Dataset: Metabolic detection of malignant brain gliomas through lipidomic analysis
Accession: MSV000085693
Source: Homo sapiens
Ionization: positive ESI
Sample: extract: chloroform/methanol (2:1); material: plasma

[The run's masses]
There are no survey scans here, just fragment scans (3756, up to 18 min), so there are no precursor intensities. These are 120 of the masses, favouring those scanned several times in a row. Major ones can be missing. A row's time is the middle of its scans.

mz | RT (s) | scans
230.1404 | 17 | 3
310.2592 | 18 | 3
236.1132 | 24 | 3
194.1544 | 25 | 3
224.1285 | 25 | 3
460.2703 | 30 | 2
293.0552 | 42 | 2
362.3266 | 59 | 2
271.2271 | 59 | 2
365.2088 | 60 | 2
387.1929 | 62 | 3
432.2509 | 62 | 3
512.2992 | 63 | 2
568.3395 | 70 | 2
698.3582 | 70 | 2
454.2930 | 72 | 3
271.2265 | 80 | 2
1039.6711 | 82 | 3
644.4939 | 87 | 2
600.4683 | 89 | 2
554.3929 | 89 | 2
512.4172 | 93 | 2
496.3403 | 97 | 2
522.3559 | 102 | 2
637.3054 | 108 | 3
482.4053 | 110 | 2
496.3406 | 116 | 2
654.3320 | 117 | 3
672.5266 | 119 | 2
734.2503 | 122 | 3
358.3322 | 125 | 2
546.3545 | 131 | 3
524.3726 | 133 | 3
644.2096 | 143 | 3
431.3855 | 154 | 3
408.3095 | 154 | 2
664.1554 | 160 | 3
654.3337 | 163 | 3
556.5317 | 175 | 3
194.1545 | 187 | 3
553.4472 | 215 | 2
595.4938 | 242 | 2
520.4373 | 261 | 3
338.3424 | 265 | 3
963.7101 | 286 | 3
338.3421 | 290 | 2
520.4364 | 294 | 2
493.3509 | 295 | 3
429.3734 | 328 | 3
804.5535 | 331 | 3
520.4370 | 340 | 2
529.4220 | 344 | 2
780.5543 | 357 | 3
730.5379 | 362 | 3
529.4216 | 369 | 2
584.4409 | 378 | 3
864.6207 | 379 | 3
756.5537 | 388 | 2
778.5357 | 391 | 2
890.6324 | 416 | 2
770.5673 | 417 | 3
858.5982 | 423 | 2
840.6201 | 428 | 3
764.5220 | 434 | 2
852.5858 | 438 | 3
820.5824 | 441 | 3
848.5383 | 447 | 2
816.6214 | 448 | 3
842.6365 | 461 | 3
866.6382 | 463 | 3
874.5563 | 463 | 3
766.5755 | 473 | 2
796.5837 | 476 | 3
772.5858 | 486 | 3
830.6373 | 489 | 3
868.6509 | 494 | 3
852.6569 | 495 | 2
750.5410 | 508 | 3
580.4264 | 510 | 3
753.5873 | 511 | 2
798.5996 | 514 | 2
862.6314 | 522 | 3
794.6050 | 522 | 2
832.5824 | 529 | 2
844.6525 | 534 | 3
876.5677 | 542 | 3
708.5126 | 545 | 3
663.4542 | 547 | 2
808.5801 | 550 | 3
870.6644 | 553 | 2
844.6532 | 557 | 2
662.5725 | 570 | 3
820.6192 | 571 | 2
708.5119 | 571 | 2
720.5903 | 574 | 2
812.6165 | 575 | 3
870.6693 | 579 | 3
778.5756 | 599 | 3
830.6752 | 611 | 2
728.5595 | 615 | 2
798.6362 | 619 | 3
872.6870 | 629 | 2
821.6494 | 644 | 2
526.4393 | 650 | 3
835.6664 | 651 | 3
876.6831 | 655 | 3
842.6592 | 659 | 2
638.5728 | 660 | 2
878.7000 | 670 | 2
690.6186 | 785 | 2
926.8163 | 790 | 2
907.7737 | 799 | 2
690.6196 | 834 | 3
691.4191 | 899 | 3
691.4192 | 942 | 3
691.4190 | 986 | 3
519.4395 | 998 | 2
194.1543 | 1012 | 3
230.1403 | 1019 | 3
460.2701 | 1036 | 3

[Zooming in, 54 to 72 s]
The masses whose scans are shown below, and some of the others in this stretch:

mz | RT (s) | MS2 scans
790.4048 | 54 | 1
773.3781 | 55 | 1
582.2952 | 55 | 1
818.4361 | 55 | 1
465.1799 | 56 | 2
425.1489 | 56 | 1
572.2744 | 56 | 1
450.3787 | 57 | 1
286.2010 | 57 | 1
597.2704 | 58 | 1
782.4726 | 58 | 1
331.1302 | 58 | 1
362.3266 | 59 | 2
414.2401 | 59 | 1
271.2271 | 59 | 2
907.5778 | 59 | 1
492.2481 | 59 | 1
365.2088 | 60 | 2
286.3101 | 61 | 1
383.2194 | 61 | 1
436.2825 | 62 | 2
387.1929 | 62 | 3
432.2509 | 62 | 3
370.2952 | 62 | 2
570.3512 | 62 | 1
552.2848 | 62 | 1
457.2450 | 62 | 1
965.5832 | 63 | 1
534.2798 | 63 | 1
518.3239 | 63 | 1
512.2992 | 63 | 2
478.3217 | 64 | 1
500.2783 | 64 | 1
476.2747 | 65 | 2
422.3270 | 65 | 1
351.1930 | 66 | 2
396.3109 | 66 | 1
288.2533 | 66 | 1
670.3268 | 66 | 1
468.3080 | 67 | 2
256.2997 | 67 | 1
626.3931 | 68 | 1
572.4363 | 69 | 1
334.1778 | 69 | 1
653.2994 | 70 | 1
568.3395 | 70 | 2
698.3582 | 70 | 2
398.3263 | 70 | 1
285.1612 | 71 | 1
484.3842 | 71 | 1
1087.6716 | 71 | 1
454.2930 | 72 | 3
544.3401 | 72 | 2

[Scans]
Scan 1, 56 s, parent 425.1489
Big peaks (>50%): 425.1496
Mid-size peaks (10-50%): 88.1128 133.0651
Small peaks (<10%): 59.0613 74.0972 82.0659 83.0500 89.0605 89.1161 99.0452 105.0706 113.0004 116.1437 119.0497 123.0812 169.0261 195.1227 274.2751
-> Small ions: 116.1437 C7H18N+, 89.0605 C4H9O2+, 88.1128 C5H14N+, 82.0659 C5H8N+, 74.0972 C4H12N+, 59.0613 C2H7N2+. Ranked ion formulas (unconfirmed): C18H25N4O6S+ 0.17; C26H21N2O4+ 0.08.

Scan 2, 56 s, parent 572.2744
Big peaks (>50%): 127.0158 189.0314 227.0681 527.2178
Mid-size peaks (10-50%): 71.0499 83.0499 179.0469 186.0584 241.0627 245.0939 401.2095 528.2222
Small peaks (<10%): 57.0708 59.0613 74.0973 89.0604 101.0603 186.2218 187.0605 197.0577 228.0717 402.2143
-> Precursor loses C2H7N to 527.2178. Small ions: 83.0499 C5H7O+, 74.0973 C4H12N+, 71.0499 C4H7O+.

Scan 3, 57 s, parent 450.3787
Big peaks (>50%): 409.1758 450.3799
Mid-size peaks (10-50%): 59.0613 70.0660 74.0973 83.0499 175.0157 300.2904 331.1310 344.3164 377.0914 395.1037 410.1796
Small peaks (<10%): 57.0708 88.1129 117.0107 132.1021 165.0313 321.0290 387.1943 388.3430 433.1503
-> Ion formula probably C24H52NO6+.

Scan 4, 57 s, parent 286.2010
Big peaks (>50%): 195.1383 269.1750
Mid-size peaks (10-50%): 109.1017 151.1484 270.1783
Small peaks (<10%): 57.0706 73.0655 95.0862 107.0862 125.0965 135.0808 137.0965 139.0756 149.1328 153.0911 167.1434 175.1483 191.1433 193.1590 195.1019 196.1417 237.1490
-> The ion is C15H28NO4+.
Annotated peaks:
- m/z 73.0655 C4H9O+
- m/z 95.0862 C7H11+
- m/z 109.1017 C8H13+
- m/z 135.0808 C9H11O+
- m/z 137.0965 C9H13O+
- m/z 139.0756 C8H11O2+
- m/z 149.1328 C11H17+
- m/z 151.1484 C11H19+
- m/z 167.1434 C11H19O+
- m/z 191.1433 C13H19O+
- m/z 193.1590 C13H21O+ (C2H7NO3 lost)
- m/z 195.1383 C12H19O2+ (C3H9NO2 lost)
- m/z 237.1490 C14H21O3+
- m/z 269.1750 C15H25O4+ (NH3 lost)

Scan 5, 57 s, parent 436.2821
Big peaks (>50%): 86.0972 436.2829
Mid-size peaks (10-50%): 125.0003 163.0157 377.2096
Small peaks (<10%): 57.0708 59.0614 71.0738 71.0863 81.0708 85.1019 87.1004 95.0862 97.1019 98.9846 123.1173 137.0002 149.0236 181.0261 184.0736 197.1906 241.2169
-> Ion formula probably C21H43NO6P+. Another ion of the same compound would help confirm this.
Annotated peaks:
- m/z 57.0708 C4H9+
- m/z 71.0863 C5H11+
- m/z 86.0972 C5H12N+
- m/z 95.0862 C7H11+
- m/z 125.0003 C2H6O4P+
- m/z 163.0157 C5H8O4P+
- m/z 181.0261 C5H10O5P+
- m/z 184.0736 C5H15NO4P+
- m/z 377.2096 C18H34O6P+ (C3H9N lost)
- m/z 436.2829 precursor

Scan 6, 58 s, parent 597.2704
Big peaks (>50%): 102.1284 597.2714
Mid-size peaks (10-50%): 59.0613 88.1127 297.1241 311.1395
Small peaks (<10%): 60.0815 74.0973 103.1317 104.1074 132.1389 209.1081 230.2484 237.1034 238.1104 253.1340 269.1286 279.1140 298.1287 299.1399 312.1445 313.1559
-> Small ions: 132.1389 C7H18NO+, 104.1074 C5H14NO+, 102.1284 C6H16N+, 88.1127 C5H14N+, 74.0973 C4H12N+, 59.0613 C2H7N2+.

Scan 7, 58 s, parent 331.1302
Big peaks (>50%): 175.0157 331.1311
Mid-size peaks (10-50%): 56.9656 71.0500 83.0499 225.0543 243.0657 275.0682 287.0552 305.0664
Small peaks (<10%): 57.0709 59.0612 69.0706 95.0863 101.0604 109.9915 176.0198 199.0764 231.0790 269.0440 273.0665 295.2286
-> Ion formula probably C12H24N2NaO5S+. This spectrum alone may not be enough to confirm it.
Annotated peaks:
- m/z 57.0709 C4H9+
- m/z 59.0612 C2H7N2+
- m/z 71.0500 C4H7O+
- m/z 83.0499 C5H7O+
- m/z 101.0604 C5H9O2+
- m/z 225.0543 C6H13N2O5S+
- m/z 231.0790 C7H16N2NaO3S+
- m/z 275.0682 C8H16N2NaO5S+ (C4H8 lost)
- m/z 331.1311 precursor

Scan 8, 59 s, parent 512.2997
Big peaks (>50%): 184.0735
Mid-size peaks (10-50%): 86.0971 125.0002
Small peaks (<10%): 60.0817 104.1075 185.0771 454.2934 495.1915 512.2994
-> Tentatively the lipid LPC 15:1;O2 or its isomer PC O-15:1;O2 (C23H46NO9P, [M+H]+).
Annotated peaks:
- m/z 86.0971 C5H12N+
- m/z 104.1075 C5H14NO+
- m/z 125.0002 C2H6O4P+
- m/z 184.0735 C5H15NO4P+
- m/z 454.2934 C21H45NO7P+ (C2H2O2 lost)
- m/z 512.2994 precursor

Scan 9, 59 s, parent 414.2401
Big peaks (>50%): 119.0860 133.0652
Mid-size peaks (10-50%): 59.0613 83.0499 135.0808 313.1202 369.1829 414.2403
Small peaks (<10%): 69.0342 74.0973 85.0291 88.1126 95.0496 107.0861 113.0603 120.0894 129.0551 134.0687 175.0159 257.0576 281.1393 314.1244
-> Precursor loses C2H7N to 369.1829. Small ions: 119.0860 C9H11+, 107.0861 C8H11+, 88.1126 C5H14N+, 85.0291 C4H5O2+, 83.0499 C5H7O+, 59.0613 C2H7N2+. Ranked ion formulas (unconfirmed): C23H32N3O4+ 0.13.

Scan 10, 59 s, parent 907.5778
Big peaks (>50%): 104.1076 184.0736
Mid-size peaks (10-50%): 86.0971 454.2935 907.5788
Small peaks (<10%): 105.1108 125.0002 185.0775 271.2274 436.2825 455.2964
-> Ion formula probably C42H89N2O14P2+. Likely class: Glycerophospholipids.
Annotated peaks:
- m/z 86.0971 C5H12N+
- m/z 104.1076 C5H14NO+
- m/z 125.0002 C2H6O4P+
- m/z 184.0736 C5H15NO4P+
- m/z 436.2825 C21H43NO6P+
- m/z 907.5788 precursor

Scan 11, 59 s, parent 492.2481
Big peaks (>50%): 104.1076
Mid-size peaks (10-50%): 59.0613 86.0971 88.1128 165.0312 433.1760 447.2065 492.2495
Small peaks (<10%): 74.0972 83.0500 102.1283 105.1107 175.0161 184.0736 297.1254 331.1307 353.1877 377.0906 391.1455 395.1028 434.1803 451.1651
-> Probably LPC 13:0, C21H44NO7P, as [M+K]+.
Annotated peaks:
- m/z 74.0972 C4H12N+
- m/z 86.0971 C5H12N+
- m/z 88.1128 C5H14N+
- m/z 102.1283 C6H16N+
- m/z 104.1076 C5H14NO+
- m/z 353.1877 C19H30O4P+
- m/z 433.1760 C18H35KO7P+ (C3H9N lost)
- m/z 492.2495 precursor

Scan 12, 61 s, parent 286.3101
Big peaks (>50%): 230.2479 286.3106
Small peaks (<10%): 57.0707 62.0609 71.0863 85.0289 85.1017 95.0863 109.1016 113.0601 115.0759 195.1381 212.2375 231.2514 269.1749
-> Ion C18H40NO+, likely [M+H]+ of C18H39NO; structure open.
Annotated peaks:
- m/z 57.0707 C4H9+
- m/z 62.0609 C2H8NO+
- m/z 71.0863 C5H11+
- m/z 212.2375 C14H30N+ (C4H10O lost)
- m/z 230.2479 C14H32NO+ (C4H8 lost)
- m/z 286.3106 precursor

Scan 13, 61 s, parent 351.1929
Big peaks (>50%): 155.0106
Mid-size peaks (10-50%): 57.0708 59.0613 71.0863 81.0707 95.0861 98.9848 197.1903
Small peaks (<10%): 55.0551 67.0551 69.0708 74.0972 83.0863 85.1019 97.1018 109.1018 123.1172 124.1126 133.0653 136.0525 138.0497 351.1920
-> Tentatively the lipid LPA 13:0 (C16H33O7P, [M+H-H2O]+).
Annotated peaks:
- m/z 57.0708 C4H9+
- m/z 67.0551 C5H7+
- m/z 69.0708 C5H9+
- m/z 71.0863 C5H11+
- m/z 81.0707 C6H9+
- m/z 83.0863 C6H11+
- m/z 85.1019 C6H13+
- m/z 95.0861 C7H11+
- m/z 97.1018 C7H13+
- m/z 98.9848 H4O4P+
- m/z 109.1018 C8H13+
- m/z 123.1172 C9H15+
- m/z 133.0653 C9H9O+
- m/z 155.0106 C3H8O5P+
- m/z 197.1903 C13H25O+
- m/z 351.1920 precursor

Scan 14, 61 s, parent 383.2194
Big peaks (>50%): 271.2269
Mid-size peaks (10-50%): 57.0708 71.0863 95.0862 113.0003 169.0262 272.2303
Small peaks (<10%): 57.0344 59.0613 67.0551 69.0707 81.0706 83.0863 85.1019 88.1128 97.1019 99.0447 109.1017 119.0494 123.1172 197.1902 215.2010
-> Ion C17H36O7P+, likely [M+H]+ of C17H35O7P; structure open. Likely class: Glycerophospholipids.
Possible structures for C17H35O7P [M+H]+ (probability):
- CCCCCCCCCCCCC(=O)OCC(O)COP(=O)(O)OC (in silico) 15%
- none of these 85%
Annotated peaks:
- m/z 57.0344 C3H5O+
- m/z 57.0708 C4H9+
- m/z 67.0551 C5H7+
- m/z 69.0707 C5H9+
- m/z 71.0863 C5H11+
- m/z 81.0706 C6H9+
- m/z 83.0863 C6H11+
- m/z 85.1019 C6H13+
- m/z 95.0862 C7H11+
- m/z 97.1019 C7H13+
- m/z 99.0447 C5H7O2+
- m/z 109.1017 C8H13+
- m/z 113.0003 CH6O4P+
- m/z 119.0494 C8H7O+
- m/z 169.0262 C4H10O5P+
- m/z 197.1902 C13H25O+
- m/z 215.2010 C13H27O2+
- m/z 271.2269 C16H31O3+

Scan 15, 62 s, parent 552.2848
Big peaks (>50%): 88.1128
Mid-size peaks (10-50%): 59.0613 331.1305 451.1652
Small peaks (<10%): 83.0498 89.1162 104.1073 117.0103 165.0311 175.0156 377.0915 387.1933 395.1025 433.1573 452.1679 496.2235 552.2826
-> Small ions: 88.1128 C5H14N+, 59.0613 C2H7N2+.

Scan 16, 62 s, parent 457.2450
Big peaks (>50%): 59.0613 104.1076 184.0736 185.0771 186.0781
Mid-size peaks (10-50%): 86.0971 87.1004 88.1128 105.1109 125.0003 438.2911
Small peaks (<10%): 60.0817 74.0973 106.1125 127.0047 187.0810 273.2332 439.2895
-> Small ions: 104.1076 C5H14NO+, 88.1128 C5H14N+, 86.0971 C5H12N+, 74.0973 C4H12N+, 60.0817 C3H10N+, 59.0613 C2H7N2+. Possible markers: 104.1076 (choline).

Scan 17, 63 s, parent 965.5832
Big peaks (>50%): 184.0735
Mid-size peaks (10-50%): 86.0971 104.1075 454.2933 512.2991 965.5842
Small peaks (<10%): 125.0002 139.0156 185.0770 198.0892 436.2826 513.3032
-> Small ions: 104.1075 C5H14NO+, 86.0971 C5H12N+. Possible markers: 104.1075 (choline).

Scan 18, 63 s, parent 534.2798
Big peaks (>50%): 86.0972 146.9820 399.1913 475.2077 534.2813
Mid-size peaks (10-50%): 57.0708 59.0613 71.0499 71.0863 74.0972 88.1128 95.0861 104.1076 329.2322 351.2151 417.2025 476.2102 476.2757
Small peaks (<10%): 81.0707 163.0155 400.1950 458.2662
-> Comes out with scan 8, and the two masses fit one molecule, C23H46NO9P, as [M+H]+ there and [M+Na]+ here. Tentatively the lipid PC 15:0;O (C23H46NO9P, [M+Na]+).
Annotated peaks:
- m/z 57.0708 C4H9+
- m/z 71.0499 C4H7O+
- m/z 71.0863 C5H11+
- m/z 74.0972 C4H12N+
- m/z 81.0707 C6H9+
- m/z 86.0972 C5H12N+
- m/z 88.1128 C5H14N+
- m/z 95.0861 C7H11+
- m/z 104.1076 C5H14NO+
- m/z 146.9820 C2H5NaO4P+
- m/z 351.2151 C18H32NaO5+
- m/z 399.1913 C18H33NaO6P+
- m/z 417.2025 C18H35NaO7P+
- m/z 458.2662 C21H42NNaO6P+ (C2H4O3 lost)
- m/z 475.2077 C20H37NaO9P+ (C3H9N lost)
- m/z 476.2757 C21H44NNaO7P+ (C2H2O2 lost)
- m/z 534.2813 precursor

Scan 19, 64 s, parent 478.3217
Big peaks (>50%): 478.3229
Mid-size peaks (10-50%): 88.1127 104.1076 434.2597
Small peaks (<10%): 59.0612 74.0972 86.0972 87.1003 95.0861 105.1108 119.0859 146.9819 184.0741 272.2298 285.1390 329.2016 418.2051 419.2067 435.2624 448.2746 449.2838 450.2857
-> Ion C33H40N3+, likely [M+H]+ of C33H39N3; structure open. Likely class: Benzene and substituted derivatives.
Possible structures (probability):
- CCN=C1C=CC(=C(c2ccc(N(CC)CC)cc2)c2ccc(N(CC)CC)cc2)c2ccccc21 as [M+H]+ 49%
- cascade blue, CCNc1cc(C(=C2C=CC(=[N+](CC)CC)C=C2)c2ccc(N(CC)CC)cc2)cc2ccccc12 as [M]+ 11%
- none of these 40%
Annotated peaks:
- m/z 59.0612 C2H7N2+
- m/z 74.0972 C4H12N+
- m/z 86.0972 C5H12N+
- m/z 88.1127 C5H14N+
- m/z 95.0861 C7H11+
- m/z 119.0859 C9H11+
- m/z 285.1390 C20H17N2+
- m/z 329.2016 C23H25N2+
- m/z 434.2597 C30H32N3+ (C3H8 lost)
- m/z 448.2746 C31H34N3+ (C2H6 lost)
- m/z 449.2838 C31H35N3+•
- m/z 478.3229 precursor

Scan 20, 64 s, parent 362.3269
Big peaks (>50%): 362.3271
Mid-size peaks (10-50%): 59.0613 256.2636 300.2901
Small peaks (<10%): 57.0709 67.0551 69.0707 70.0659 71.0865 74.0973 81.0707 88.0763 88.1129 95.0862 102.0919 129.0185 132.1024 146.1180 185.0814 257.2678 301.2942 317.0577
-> [M+H]+ of C20H43NO4; a weak lead is CCCCCCCCCCCCN(CCOCCO)CCOCCO or something close to it. Likely class: Organonitrogen compounds.
Annotated peaks:
- m/z 57.0709 C4H9+
- m/z 67.0551 C5H7+
- m/z 69.0707 C5H9+
- m/z 70.0659 C4H8N+
- m/z 71.0865 C5H11+
- m/z 74.0973 C4H12N+
- m/z 81.0707 C6H9+
- m/z 88.0763 C4H10NO+
- m/z 88.1129 C5H14N+
- m/z 95.0862 C7H11+
- m/z 102.0919 C5H12NO+
- m/z 132.1024 C6H14NO2+
- m/z 146.1180 C7H16NO2+
- m/z 256.2636 C16H34NO+
- m/z 300.2901 C18H38NO2+ (C2H6O2 lost)
- m/z 362.3271 precursor

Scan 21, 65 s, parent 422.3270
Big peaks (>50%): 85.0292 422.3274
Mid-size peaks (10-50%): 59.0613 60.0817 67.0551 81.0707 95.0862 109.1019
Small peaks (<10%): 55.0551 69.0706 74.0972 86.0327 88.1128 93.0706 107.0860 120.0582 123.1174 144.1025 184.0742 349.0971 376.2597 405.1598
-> The ion is C25H44NO4+. Likely class: Fatty Acyls.
Annotated peaks:
- m/z 60.0817 C3H10N+
- m/z 67.0551 C5H7+
- m/z 74.0972 C4H12N+
- m/z 81.0707 C6H9+
- m/z 85.0292 C4H5O2+
- m/z 88.1128 C5H14N+
- m/z 93.0706 C7H9+
- m/z 95.0862 C7H11+
- m/z 109.1019 C8H13+
- m/z 123.1174 C9H15+
- m/z 144.1025 C7H14NO2+
- m/z 422.3274 precursor

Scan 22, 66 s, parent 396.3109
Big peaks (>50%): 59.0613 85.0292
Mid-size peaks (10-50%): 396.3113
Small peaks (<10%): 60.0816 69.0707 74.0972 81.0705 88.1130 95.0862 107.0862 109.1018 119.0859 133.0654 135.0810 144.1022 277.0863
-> Ion formula probably C23H42NO4+.

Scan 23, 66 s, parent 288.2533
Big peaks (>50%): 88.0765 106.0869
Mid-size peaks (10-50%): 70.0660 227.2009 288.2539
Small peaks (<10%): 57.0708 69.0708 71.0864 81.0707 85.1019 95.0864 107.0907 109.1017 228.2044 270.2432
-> Level 2: Lauryl diethanolamide | C16H33NO3 | [M+H]+ | CCCCCCCCCCCC(=O)N(CCO)CCO The spectrum does not place double bonds or branches. (Fatty Acyls).
Annotated peaks:
- m/z 57.0708 C4H9+
- m/z 70.0660 C4H8N+
- m/z 71.0864 C5H11+
- m/z 81.0707 C6H9+
- m/z 85.1019 C6H13+
- m/z 88.0765 C4H10NO+
- m/z 95.0864 C7H11+
- m/z 106.0869 C4H12NO2+
- m/z 109.1017 C8H13+
- m/z 227.2009 C14H27O2+ (C2H7NO lost)
- m/z 270.2432 C16H32NO2+ (H2O lost)
- m/z 288.2539 precursor

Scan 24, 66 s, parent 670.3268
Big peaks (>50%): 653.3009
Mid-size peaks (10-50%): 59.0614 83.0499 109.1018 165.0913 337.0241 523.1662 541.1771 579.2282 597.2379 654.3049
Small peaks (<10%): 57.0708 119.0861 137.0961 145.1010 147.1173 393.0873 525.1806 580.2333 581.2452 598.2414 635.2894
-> Precursor loses NH3 to 653.3009. Small ions: 147.1173 C11H15+, 145.1010 C11H13+, 109.1018 C8H13+, 83.0499 C5H7O+, 59.0614 C2H7N2+, 57.0708 C4H9+.

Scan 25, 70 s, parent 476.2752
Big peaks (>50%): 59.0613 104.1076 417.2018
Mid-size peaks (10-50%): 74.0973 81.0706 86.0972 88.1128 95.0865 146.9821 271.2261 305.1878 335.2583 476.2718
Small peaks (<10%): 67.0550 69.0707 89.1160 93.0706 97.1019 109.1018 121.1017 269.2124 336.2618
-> Tentatively the lipid LPC 13:0 (C21H44NO7P, [M+Na]+). Another ion of the same compound would help confirm this.
Annotated peaks:
- m/z 67.0550 C5H7+
- m/z 69.0707 C5H9+
- m/z 74.0973 C4H12N+
- m/z 81.0706 C6H9+
- m/z 86.0972 C5H12N+
- m/z 88.1128 C5H14N+
- m/z 93.0706 C7H9+
- m/z 95.0865 C7H11+
- m/z 104.1076 C5H14NO+
- m/z 109.1018 C8H13+
- m/z 121.1017 C9H13+
- m/z 146.9821 C2H5NaO4P+
- m/z 269.2124 C16H29O3+
- m/z 335.2583 C19H36NaO3+
- m/z 417.2018 C18H35NaO7P+ (C3H9N lost)
- m/z 476.2718 precursor

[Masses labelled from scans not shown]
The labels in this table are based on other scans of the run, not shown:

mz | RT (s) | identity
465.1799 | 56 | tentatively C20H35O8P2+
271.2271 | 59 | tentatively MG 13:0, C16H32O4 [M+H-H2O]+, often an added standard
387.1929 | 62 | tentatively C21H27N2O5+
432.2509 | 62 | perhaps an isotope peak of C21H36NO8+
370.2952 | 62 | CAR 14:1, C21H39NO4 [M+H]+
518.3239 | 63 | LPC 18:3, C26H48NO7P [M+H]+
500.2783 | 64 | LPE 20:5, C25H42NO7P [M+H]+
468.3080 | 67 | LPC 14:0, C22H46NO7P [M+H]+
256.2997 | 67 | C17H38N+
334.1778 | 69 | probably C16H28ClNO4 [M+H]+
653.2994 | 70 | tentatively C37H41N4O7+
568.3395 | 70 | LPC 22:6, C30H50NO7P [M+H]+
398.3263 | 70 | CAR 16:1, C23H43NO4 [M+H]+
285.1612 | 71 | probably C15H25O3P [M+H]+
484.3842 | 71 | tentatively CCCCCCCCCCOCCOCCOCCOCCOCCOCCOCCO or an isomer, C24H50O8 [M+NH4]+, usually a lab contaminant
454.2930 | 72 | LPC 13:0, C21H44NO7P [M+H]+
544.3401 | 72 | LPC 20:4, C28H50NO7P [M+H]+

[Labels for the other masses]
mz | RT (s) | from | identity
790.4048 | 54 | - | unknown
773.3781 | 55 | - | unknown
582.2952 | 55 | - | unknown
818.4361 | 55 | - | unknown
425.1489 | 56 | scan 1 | unknown
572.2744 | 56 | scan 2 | unknown
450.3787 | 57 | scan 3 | tentatively C24H52NO6+
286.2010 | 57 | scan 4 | C15H28NO4+
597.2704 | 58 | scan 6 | unknown
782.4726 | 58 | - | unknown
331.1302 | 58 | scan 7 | tentatively C12H24N2NaO5S+
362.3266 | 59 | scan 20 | tentatively CCCCCCCCCCCCN(CCOCCO)CCOCCO or an isomer, C20H43NO4 [M+H]+, usually a lab contaminant
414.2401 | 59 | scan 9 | unknown
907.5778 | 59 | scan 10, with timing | probably [2M+H]+ of the molecule that gives 492.2481 (likely LPC 13:0), often an added standard
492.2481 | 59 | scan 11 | likely LPC 13:0, C21H44NO7P [M+K]+, often an added standard
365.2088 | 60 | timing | probably [M+H-H2O]+ of the molecule that gives 383.2194 (C17H35O7P)
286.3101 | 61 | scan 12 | probably C18H39NO [M+H]+
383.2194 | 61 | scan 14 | probably C17H35O7P [M+H]+
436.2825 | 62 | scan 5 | tentatively C21H43NO6P+
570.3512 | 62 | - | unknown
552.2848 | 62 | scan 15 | unknown
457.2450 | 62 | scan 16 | unknown
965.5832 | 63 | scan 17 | unknown
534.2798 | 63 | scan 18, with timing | probably [M+Na]+ of the molecule that gives 512.2992 (tentatively LPC 15:1;O2 or its isomer PC O-15:1;O2)
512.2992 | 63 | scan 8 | tentatively LPC 15:1;O2 or its isomer PC O-15:1;O2, C23H46NO9P [M+H]+
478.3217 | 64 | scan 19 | probably C33H39N3 [M+H]+
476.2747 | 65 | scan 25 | tentatively LPC 13:0, C21H44NO7P [M+Na]+, often an added standard
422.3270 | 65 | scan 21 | C25H44NO4+
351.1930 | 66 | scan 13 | tentatively LPA 13:0, C16H33O7P [M+H-H2O]+
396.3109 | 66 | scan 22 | tentatively C23H42NO4+
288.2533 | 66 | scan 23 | putatively Lauryl diethanolamide or an isomer, C16H33NO3 [M+H]+, usually a lab contaminant
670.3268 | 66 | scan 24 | unknown
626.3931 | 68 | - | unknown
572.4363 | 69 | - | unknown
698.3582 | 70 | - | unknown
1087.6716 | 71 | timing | probably [2M+H]+ of the molecule that gives 544.3401 (LPC 20:4)

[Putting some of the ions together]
- At 59 s, 2 masses probably come from one molecule, likely LPC 13:0 (C21H44NO7P), often an added standard: 492.2481 [M+K]+ and 907.5778 [2M+H]+.
- At 61 s, 2 masses probably come from one molecule, C17H35O7P: 383.2194 [M+H]+ and 365.2088 [M+H-H2O]+.
- At 63 s, 2 masses probably come from one molecule, tentatively LPC 15:1;O2 or its isomer PC O-15:1;O2 (C23H46NO9P): 512.2992 [M+H]+ and 534.2798 [M+Na]+.
- At 72 s, 2 masses probably come from one molecule, LPC 20:4 (C28H50NO7P): 544.3401 [M+H]+ and 1087.6716 [2M+H]+.